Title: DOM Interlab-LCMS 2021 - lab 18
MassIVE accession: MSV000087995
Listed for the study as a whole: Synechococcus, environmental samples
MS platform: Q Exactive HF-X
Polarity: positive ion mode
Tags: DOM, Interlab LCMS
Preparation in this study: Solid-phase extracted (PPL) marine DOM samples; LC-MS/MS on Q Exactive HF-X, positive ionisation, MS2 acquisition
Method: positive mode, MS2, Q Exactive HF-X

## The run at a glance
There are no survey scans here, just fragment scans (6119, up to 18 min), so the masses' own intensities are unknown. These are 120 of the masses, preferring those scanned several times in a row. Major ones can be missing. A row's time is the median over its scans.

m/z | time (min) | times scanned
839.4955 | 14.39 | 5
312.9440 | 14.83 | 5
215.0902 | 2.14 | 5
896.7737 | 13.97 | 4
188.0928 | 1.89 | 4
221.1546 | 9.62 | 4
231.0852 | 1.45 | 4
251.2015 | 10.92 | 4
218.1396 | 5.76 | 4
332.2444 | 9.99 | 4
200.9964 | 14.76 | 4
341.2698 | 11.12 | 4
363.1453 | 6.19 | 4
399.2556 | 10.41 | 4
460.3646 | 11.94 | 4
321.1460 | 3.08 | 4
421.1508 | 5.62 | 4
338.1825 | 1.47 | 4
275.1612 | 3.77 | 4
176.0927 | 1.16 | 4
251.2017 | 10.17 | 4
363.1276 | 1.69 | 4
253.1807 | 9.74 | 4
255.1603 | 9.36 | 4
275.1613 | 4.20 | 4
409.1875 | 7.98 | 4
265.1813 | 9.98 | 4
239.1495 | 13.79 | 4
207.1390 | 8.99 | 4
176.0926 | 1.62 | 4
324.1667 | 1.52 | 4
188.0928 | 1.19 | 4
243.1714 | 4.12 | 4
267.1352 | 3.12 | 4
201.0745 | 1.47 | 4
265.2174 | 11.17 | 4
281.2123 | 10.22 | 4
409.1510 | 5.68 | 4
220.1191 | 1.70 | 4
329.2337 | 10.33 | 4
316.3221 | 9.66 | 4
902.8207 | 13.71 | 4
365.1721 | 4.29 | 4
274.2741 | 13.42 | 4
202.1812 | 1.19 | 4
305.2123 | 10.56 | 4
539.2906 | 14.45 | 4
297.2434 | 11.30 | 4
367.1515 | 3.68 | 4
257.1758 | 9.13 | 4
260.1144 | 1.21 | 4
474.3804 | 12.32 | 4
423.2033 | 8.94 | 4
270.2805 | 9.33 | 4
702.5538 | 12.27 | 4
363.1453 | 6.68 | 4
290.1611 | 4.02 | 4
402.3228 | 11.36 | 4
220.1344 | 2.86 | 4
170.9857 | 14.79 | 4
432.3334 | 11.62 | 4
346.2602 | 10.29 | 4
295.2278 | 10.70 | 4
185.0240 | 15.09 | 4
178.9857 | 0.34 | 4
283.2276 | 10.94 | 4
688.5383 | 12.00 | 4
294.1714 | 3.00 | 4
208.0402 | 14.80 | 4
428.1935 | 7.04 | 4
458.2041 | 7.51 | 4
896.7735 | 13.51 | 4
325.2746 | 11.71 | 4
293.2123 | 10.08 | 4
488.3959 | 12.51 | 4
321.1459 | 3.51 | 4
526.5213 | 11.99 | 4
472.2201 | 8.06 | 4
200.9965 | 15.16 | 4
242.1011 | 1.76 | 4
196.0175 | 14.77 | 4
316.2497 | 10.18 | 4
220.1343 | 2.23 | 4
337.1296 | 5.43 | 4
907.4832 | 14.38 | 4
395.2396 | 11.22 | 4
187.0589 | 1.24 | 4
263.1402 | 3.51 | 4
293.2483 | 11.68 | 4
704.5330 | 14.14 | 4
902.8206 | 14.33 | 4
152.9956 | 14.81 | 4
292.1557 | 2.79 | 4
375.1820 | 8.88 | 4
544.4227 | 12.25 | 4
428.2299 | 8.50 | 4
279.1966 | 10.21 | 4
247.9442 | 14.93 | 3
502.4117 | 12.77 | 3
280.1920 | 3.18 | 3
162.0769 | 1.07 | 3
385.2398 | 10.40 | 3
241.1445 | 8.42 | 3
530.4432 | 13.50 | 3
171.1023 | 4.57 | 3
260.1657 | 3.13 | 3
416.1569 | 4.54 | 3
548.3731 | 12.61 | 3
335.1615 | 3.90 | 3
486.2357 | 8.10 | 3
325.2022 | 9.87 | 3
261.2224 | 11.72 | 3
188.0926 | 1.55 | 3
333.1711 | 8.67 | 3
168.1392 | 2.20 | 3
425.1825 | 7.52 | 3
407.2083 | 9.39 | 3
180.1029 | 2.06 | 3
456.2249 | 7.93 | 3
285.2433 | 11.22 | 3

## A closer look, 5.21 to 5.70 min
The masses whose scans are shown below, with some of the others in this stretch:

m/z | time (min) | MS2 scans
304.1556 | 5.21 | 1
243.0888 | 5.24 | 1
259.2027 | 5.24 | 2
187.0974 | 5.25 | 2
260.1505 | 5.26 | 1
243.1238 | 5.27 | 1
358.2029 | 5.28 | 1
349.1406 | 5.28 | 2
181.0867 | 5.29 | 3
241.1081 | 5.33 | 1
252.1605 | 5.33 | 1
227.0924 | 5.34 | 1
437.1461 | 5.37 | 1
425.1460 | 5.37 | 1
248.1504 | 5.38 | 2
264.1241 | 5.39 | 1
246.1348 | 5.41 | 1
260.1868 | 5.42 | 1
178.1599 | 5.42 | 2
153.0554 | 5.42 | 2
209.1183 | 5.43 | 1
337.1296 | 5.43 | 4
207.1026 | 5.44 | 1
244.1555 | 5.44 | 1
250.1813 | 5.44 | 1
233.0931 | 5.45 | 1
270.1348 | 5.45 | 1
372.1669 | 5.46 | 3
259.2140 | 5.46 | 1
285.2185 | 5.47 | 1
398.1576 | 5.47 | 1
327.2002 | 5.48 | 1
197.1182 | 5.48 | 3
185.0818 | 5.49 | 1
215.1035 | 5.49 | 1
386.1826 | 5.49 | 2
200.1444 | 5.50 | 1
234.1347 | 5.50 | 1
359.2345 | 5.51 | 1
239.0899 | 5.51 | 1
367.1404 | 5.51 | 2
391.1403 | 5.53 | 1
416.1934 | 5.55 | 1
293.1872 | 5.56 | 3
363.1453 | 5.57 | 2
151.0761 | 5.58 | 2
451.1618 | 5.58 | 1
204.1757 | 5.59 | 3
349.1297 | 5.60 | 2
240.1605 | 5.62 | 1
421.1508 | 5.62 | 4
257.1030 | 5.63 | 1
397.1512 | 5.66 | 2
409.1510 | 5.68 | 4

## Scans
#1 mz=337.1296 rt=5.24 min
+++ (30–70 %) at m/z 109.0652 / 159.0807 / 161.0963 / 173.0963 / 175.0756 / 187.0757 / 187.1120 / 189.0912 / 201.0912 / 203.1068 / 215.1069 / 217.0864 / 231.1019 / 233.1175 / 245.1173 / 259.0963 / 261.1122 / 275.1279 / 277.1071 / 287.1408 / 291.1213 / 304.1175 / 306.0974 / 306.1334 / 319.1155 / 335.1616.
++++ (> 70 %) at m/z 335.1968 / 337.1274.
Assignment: Ion C17H21O7+, likely [M+H]+ of C17H20O7; structure open.
Peak assignments:
- 337.1274: precursor
- 277.1071: C15H17O5+
- 275.1279: C16H19O4+
- 261.1122: C15H17O4+
- 259.0963: C15H15O4+
- 245.1173: C15H17O3+
- 233.1175: C14H17O3+
- 231.1019: C14H15O3+
- 217.0864: C13H13O3+
- 215.1069: C14H15O2+
- 203.1068: C13H15O2+
- 201.0912: C13H13O2+
- 189.0912: C12H13O2+
- 187.1120: C13H15O+
- 187.0757: C12H11O2+
- 175.0756: C11H11O2+
- 173.0963: C12H13O+
- 161.0963: C11H13O+
- 159.0807: C11H11O+
- 109.0652: C7H9O+

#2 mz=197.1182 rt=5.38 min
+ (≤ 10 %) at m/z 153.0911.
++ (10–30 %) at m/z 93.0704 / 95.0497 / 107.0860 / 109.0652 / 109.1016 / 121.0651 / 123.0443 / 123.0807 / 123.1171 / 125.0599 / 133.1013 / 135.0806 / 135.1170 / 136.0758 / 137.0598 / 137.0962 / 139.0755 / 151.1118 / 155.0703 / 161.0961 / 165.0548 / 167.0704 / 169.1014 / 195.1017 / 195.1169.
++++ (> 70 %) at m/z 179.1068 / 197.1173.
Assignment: Ion formula C11H17O3+; adduct and structure open.
Peak assignments:
- 197.1173: precursor
- 179.1068: C11H15O2+
- 167.0704: C9H11O3+
- 161.0961: C11H13O+
- 155.0703: C8H11O3+
- 153.0911: C9H13O2+
- 151.1118: C10H15O+
- 139.0755: C8H11O2+
- 137.0962: C9H13O+
- 137.0598: C8H9O2+
- 135.1170: C10H15+
- 135.0806: C9H11O+
- 133.1013: C10H13+
- 125.0599: C7H9O2+
- 123.1171: C9H15+
- 123.0807: C8H11O+
- 123.0443: C7H7O2+
- 121.0651: C8H9O+
- 109.1016: C8H13+
- 109.0652: C7H9O+
- 107.0860: C8H11+
- 95.0497: C6H7O+
- 93.0704: C7H9+

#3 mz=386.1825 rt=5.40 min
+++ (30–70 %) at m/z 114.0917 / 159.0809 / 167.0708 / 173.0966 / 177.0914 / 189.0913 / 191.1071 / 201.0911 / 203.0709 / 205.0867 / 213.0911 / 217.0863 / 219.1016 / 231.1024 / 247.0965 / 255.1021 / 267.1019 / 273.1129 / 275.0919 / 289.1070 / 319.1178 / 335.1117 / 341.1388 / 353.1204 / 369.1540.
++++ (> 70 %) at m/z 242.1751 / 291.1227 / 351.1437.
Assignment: Ion formula probably C18H28NO8+.
Peak assignments:
- 369.1540: C18H25O8+
- 351.1437: C18H23O7+
- 319.1178: C17H19O6+
- 291.1227: C16H19O5+
- 289.1070: C16H17O5+
- 275.0919: C15H15O5+
- 273.1129: C16H17O4+
- 267.1019: C17H15O3+
- 255.1021: C16H15O3+
- 242.1751: C13H24NO3+
- 219.1016: C13H15O3+
- 205.0867: C12H13O3+
- 203.0709: C12H11O3+
- 201.0911: C13H13O2+
- 191.1071: C12H15O2+
- 189.0913: C12H13O2+
- 177.0914: C11H13O2+
- 173.0966: C12H13O+
- 167.0708: C9H11O3+
- 159.0809: C11H11O+

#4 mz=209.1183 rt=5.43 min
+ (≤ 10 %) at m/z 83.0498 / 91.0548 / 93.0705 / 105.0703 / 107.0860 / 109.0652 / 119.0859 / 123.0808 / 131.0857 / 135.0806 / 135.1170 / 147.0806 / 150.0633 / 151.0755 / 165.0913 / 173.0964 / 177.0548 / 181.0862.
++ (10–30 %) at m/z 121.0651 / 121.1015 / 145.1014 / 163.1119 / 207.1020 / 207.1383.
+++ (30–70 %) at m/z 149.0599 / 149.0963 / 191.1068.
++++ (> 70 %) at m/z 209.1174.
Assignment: Ion formula C12H17O3+; adduct and structure open.
Peak assignments:
- 209.1174: precursor
- 191.1068: C12H15O2+
- 181.0862: C10H13O3+
- 173.0964: C12H13O+
- 165.0913: C10H13O2+
- 163.1119: C11H15O+
- 151.0755: C9H11O2+
- 149.0963: C10H13O+
- 149.0599: C9H9O2+
- 147.0806: C10H11O+
- 145.1014: C11H13+
- 135.1170: C10H15+
- 135.0806: C9H11O+
- 131.0857: C10H11+
- 123.0808: C8H11O+
- 121.1015: C9H13+
- 121.0651: C8H9O+
- 119.0859: C9H11+
- 109.0652: C7H9O+
- 107.0860: C8H11+
- 105.0703: C8H9+
- 93.0705: C7H9+
- 91.0548: C7H7+
- 83.0498: C5H7O+

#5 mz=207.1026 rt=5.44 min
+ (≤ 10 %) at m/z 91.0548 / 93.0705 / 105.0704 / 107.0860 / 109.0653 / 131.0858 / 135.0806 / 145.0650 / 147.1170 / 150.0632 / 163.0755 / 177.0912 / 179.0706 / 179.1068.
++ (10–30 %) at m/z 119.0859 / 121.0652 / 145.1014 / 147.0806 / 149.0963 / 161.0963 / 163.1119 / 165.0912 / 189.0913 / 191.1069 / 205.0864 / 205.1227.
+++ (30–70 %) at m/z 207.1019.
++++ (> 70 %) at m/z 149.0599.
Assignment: Ion formula C12H15O3+; adduct and structure open.
Peak assignments:
- 207.1019: precursor
- 189.0913: C12H13O2+
- 179.1068: C11H15O2+
- 179.0706: C10H11O3+
- 177.0912: C11H13O2+
- 165.0912: C10H13O2+
- 163.1119: C11H15O+
- 163.0755: C10H11O2+
- 161.0963: C11H13O+
- 149.0963: C10H13O+
- 149.0599: C9H9O2+
- 147.0806: C10H11O+
- 145.1014: C11H13+
- 145.0650: C10H9O+
- 135.0806: C9H11O+
- 131.0858: C10H11+
- 121.0652: C8H9O+
- 119.0859: C9H11+
- 109.0653: C7H9O+
- 107.0860: C8H11+
- 105.0704: C8H9+
- 93.0705: C7H9+
- 91.0548: C7H7+

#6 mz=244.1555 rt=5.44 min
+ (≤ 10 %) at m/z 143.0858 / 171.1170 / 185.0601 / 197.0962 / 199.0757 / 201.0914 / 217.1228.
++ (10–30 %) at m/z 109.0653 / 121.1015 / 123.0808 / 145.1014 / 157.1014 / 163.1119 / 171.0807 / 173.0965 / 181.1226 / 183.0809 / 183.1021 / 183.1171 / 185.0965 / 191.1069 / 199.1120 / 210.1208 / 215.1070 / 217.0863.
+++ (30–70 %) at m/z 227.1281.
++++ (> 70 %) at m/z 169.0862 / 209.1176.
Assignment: Ion C12H22NO4+, likely [M+NH4]+ of C12H18O4; structure open.
Peak assignments:
- 227.1281: C12H19O4+
- 209.1176: C12H17O3+
- 191.1069: C12H15O2+
- 183.1021: C10H15O3+
- 181.1226: C11H17O2+
- 173.0965: C12H13O+
- 169.0862: C9H13O3+
- 163.1119: C11H15O+
- 145.1014: C11H13+
- 143.0858: C11H11+
- 123.0808: C8H11O+
- 121.1015: C9H13+
- 109.0653: C7H9O+

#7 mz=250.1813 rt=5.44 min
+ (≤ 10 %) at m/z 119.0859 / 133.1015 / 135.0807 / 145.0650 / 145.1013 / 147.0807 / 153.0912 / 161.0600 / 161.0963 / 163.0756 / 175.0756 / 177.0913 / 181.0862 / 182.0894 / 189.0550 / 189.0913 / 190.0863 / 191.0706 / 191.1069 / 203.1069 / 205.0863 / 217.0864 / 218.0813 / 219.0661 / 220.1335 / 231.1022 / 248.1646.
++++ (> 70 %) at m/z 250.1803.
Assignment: Ion formula C15H24NO2+; adduct and structure open.

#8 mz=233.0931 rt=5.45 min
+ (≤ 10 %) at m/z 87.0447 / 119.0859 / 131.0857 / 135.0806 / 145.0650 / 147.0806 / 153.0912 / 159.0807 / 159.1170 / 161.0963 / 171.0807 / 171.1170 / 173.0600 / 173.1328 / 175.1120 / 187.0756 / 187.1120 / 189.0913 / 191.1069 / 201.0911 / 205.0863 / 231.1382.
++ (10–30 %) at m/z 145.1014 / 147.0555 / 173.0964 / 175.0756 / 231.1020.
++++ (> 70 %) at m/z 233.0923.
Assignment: Ion formula probably C12H13N2O3+. This spectrum alone may not be enough to confirm it.

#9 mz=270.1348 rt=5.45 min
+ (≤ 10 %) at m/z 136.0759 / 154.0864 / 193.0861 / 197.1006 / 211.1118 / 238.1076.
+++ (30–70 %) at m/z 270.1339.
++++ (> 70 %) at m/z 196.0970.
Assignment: Ion C13H20NO5+, likely [M+H]+ of C13H19NO5; structure open.
Peak assignments:
- 270.1339: precursor
- 238.1076: C12H16NO4+
- 196.0970: C10H14NO3+
- 154.0864: C8H12NO2+
- 136.0759: C8H10NO+

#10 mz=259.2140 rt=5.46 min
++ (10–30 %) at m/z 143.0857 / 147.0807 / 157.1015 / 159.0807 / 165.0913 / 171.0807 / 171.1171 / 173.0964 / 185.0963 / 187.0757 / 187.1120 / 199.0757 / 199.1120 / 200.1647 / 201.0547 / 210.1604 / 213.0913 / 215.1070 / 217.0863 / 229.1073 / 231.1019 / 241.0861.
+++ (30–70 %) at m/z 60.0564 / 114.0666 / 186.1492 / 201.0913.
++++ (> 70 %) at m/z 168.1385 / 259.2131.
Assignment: Ion formula C12H27N4O2+; adduct and structure open. A better scan would help confirm this.

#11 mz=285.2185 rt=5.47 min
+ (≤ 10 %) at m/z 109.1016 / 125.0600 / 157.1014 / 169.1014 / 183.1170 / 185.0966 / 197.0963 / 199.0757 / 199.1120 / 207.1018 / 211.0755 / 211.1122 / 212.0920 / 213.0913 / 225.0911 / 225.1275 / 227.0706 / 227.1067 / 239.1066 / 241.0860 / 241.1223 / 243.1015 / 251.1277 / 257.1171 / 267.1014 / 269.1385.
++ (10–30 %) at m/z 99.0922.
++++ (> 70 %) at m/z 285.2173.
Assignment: Ion formula probably C15H29N2O3+.

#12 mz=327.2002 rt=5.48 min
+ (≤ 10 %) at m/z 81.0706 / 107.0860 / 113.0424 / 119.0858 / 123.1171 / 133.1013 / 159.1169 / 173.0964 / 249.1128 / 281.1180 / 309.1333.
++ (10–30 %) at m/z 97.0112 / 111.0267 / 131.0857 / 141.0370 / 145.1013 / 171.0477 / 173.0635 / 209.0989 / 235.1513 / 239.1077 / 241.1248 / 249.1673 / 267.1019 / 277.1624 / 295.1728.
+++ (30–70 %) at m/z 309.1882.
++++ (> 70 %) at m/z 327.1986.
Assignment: Ion formula C18H31O3S+; adduct and structure open.
Peak assignments:
- 327.1986: precursor
- 309.1882: C18H29O2S+
- 295.1728: C17H27O2S+
- 277.1624: C17H25OS+
- 249.1673: C16H25S+
- 235.1513: C15H23S+
- 209.0989: C12H17OS+
- 173.0964: C12H13O+
- 173.0635: C8H13O2S+
- 171.0477: C8H11O2S+
- 159.1169: C12H15+
- 145.1013: C11H13+
- 141.0370: C7H9OS+
- 133.1013: C10H13+
- 131.0857: C10H11+
- 123.1171: C9H15+
- 119.0858: C9H11+
- 113.0424: C6H9S+
- 111.0267: C6H7S+
- 107.0860: C8H11+
- 97.0112: C5H5S+
- 81.0706: C6H9+

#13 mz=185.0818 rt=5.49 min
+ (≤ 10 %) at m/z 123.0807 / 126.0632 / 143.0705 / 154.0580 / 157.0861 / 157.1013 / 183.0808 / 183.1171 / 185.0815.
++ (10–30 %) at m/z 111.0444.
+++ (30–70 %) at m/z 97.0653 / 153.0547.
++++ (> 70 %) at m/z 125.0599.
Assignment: Ion formula C9H13O4+; adduct and structure open.
Peak assignments:
- 185.0815: precursor
- 157.0861: C8H13O3+
- 153.0547: C8H9O3+
- 125.0599: C7H9O2+
- 123.0807: C8H11O+
- 111.0444: C6H7O2+
- 97.0653: C6H9O+

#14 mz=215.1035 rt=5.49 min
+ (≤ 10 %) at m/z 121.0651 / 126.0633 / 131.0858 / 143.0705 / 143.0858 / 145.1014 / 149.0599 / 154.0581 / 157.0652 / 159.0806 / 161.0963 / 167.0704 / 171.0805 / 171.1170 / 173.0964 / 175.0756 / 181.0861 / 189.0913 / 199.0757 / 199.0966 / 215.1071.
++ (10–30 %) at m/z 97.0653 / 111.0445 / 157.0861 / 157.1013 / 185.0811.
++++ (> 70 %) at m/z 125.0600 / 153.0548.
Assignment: Ion formula probably C9H15N2O4+.
Peak assignments:
- 157.0861: C8H13O3+
- 153.0548: C8H9O3+
- 143.0705: C7H11O3+
- 125.0600: C7H9O2+
- 111.0445: C6H7O2+
- 97.0653: C6H9O+

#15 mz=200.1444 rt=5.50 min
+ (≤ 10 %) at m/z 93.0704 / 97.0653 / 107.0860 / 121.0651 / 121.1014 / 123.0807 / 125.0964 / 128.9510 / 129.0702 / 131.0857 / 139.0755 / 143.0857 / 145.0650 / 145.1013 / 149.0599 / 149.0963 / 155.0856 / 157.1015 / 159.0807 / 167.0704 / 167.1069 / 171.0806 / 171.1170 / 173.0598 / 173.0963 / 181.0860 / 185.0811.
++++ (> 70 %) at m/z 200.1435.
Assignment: Reads as inorganic or metal-containing ion. A better scan would help confirm this.

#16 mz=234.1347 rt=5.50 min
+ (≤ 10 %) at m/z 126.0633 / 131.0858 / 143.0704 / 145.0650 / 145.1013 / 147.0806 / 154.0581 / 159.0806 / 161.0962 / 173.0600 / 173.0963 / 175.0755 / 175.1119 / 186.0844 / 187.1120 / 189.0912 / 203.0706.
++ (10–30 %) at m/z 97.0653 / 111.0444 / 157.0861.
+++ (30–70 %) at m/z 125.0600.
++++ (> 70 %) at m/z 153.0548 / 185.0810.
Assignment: Ion C10H20NO5+, likely [M+NH4]+ of C10H16O5; structure open.
Peak assignments:
- 185.0810: C9H13O4+
- 157.0861: C8H13O3+
- 153.0548: C8H9O3+
- 125.0600: C7H9O2+
- 111.0444: C6H7O2+
- 97.0653: C6H9O+

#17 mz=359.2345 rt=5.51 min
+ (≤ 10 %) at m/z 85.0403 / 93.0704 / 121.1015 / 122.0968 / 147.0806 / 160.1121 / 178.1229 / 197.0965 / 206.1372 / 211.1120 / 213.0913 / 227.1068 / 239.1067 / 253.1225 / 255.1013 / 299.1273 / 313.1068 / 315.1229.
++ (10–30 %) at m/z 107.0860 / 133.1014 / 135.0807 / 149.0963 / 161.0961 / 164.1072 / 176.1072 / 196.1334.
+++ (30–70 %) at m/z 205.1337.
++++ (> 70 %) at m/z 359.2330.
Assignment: Tentative formulas, best first: C21H31N2O3+, score 0.55. The first would be C21H30N2O3 as [M+H]+. If C21H31N2O3+: assigned ions: 227.1068 C15H15O2+, 213.0913 C14H13O2+, 211.1120 C15H15O+, 205.1337 C12H17N2O+, 197.0965 C14H13O+, 196.1334 C11H18NO2+, 178.1229 C11H16NO+, 176.1072 C11H14NO+, 164.1072 C10H14NO+, 161.0961 C11H13O+, 160.1121 C11H14N+, 149.0963 C10H13O+, 147.0806 C10H11O+, 135.0807 C9H11O+, 133.1014 C10H13+, 122.0968 C8H12N+, 121.1015 C9H13+, 107.0860 C8H11+, 93.0704 C7H9+, 85.0403 C3H5N2O+.

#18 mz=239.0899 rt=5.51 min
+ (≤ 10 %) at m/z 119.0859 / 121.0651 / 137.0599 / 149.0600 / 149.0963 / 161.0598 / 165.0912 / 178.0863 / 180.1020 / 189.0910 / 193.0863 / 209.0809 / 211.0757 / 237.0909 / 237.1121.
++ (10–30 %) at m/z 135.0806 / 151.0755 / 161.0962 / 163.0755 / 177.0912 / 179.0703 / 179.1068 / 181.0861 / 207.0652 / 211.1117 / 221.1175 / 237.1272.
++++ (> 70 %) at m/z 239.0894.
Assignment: Appears at about the same time as scan 16, and the two masses fit one molecule, C10H16O5, as [M+NH4]+ there and [M+Na]+ here. So this ion is probably C10H16NaO5+.

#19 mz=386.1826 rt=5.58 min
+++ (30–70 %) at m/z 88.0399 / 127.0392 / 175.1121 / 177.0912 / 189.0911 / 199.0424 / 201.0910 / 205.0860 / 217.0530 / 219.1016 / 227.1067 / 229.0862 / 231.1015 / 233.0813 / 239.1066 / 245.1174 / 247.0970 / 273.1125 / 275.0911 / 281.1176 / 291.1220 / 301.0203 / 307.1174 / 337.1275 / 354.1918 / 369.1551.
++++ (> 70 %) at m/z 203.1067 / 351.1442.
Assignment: Ion formula probably C18H28NO8+.
Peak assignments:
- 369.1551: C18H25O8+
- 351.1442: C18H23O7+
- 337.1275: C17H21O7+
- 307.1174: C16H19O6+
- 291.1220: C16H19O5+
- 275.0911: C15H15O5+
- 273.1125: C16H17O4+
- 245.1174: C15H17O3+
- 239.1066: C16H15O2+
- 227.1067: C15H15O2+
- 219.1016: C13H15O3+
- 205.0860: C12H13O3+
- 203.1067: C13H15O2+
- 201.0910: C13H13O2+
- 189.0911: C12H13O2+
- 177.0912: C11H13O2+
- 175.1121: C12H15O+
- 127.0392: C6H7O3+

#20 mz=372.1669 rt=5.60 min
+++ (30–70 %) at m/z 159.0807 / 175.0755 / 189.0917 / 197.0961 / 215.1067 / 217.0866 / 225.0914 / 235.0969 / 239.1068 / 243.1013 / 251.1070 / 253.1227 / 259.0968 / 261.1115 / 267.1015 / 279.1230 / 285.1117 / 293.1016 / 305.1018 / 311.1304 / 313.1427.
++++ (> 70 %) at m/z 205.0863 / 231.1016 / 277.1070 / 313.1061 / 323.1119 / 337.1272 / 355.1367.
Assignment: Ion formula probably C17H26NO8+.
Candidates for C17H22O8 [M+NH4]+, with the chance of each:
- 0.13 Fusarenon X, CC(=O)OC1C(O)C2OC3C=C(C)C(=O)C(O)C3(CO)C1(C)C21CO1
- 0.87 none of these
Peak assignments:
- 337.1272: C17H21O7+
- 323.1119: C16H19O7+
- 305.1018: C16H17O6+
- 293.1016: C15H17O6+
- 279.1230: C15H19O5+
- 277.1070: C15H17O5+
- 261.1115: C15H17O4+
- 259.0968: C15H15O4+
- 243.1013: C15H15O3+
- 239.1068: C16H15O2+
- 235.0969: C13H15O4+
- 231.1016: C14H15O3+
- 225.0914: C15H13O2+
- 215.1067: C14H15O2+
- 205.0863: C12H13O3+
- 197.0961: C14H13O+
- 189.0917: C12H13O2+
- 175.0755: C11H11O2+
- 159.0807: C11H11O+

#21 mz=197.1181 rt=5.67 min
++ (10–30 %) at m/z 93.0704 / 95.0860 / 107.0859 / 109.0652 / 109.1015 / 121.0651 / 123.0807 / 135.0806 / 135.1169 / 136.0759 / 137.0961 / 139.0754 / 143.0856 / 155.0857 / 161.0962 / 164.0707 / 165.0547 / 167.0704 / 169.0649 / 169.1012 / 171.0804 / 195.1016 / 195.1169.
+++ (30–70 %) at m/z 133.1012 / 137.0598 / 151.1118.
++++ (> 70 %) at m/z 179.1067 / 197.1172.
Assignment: Ion formula C11H17O3+; adduct and structure open.
Peak assignments:
- 197.1172: precursor
- 179.1067: C11H15O2+
- 167.0704: C9H11O3+
- 161.0962: C11H13O+
- 151.1118: C10H15O+
- 143.0856: C11H11+
- 139.0754: C8H11O2+
- 137.0961: C9H13O+
- 137.0598: C8H9O2+
- 135.1169: C10H15+
- 135.0806: C9H11O+
- 133.1012: C10H13+
- 123.0807: C8H11O+
- 121.0651: C8H9O+
- 109.1015: C8H13+
- 109.0652: C7H9O+
- 107.0859: C8H11+
- 95.0860: C7H11+
- 93.0704: C7H9+

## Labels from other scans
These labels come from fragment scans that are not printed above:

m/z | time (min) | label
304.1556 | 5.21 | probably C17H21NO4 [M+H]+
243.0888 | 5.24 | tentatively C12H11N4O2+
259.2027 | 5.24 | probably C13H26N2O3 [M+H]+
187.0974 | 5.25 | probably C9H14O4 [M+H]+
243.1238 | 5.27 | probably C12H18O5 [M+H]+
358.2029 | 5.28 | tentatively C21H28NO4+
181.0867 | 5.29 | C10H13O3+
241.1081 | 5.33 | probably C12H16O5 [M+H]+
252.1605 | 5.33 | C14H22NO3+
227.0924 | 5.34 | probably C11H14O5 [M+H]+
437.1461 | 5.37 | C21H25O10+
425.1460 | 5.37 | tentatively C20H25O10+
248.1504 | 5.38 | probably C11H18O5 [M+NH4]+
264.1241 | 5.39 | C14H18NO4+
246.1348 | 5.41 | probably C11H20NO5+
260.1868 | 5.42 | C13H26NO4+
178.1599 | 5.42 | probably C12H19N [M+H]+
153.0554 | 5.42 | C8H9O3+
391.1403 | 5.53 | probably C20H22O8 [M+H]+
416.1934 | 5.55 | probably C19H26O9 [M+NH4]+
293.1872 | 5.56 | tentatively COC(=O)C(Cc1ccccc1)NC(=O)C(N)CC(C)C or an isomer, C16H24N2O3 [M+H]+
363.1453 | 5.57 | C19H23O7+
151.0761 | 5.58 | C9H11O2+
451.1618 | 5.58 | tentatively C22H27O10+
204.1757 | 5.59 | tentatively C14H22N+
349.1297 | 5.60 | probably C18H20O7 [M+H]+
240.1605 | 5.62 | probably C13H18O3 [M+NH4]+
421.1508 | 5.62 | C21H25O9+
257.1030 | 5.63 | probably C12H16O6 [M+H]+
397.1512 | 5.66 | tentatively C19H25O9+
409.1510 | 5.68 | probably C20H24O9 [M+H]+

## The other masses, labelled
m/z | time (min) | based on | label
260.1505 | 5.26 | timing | probably [M+NH4]+ of the molecule that gives 243.1238 (C12H18O5)
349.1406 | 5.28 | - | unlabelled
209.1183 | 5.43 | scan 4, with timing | probably [M+H-H2O]+ of the molecule that gives 244.1555 (C12H18O4)
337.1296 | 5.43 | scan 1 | probably C17H20O7 [M+H]+
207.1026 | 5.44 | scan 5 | C12H15O3+
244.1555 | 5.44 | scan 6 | probably C12H18O4 [M+NH4]+
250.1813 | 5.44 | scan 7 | probably C15H24NO2+
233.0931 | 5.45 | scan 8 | tentatively C12H13N2O3+
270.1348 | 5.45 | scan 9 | probably C13H19NO5 [M+H]+
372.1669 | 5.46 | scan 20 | tentatively C17H26NO8+
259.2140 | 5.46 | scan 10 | probably C12H27N4O2+
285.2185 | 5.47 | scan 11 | tentatively C15H29N2O3+
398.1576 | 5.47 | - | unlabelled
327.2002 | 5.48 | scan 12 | C18H31O3S+
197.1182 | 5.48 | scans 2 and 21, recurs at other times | C11H17O3+ (perhaps background, or a peak's tail)
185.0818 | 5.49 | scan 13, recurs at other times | C9H13O4+ (perhaps background, or a peak's tail)
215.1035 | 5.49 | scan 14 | tentatively C9H15N2O4+
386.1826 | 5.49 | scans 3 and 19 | tentatively C18H28NO8+
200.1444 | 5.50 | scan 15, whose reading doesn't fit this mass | unlabelled
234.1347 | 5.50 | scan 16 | probably C10H16O5 [M+NH4]+
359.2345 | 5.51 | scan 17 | unlabelled
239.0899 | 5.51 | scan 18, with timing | probably [M+Na]+ of the molecule that gives 234.1347 (C10H16O5)
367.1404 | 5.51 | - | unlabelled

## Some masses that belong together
- At 5.27 min, 2 masses probably come from one molecule, C12H18O5: 243.1238 [M+H]+ and 260.1505 [M+NH4]+.
- At 5.44 min, 2 masses probably come from one molecule, C12H18O4: 244.1555 [M+NH4]+ and 209.1183 [M+H-H2O]+.
- At 5.50 min, 2 masses probably come from one molecule, C10H16O5: 234.1347 [M+NH4]+ and 239.0899 [M+Na]+.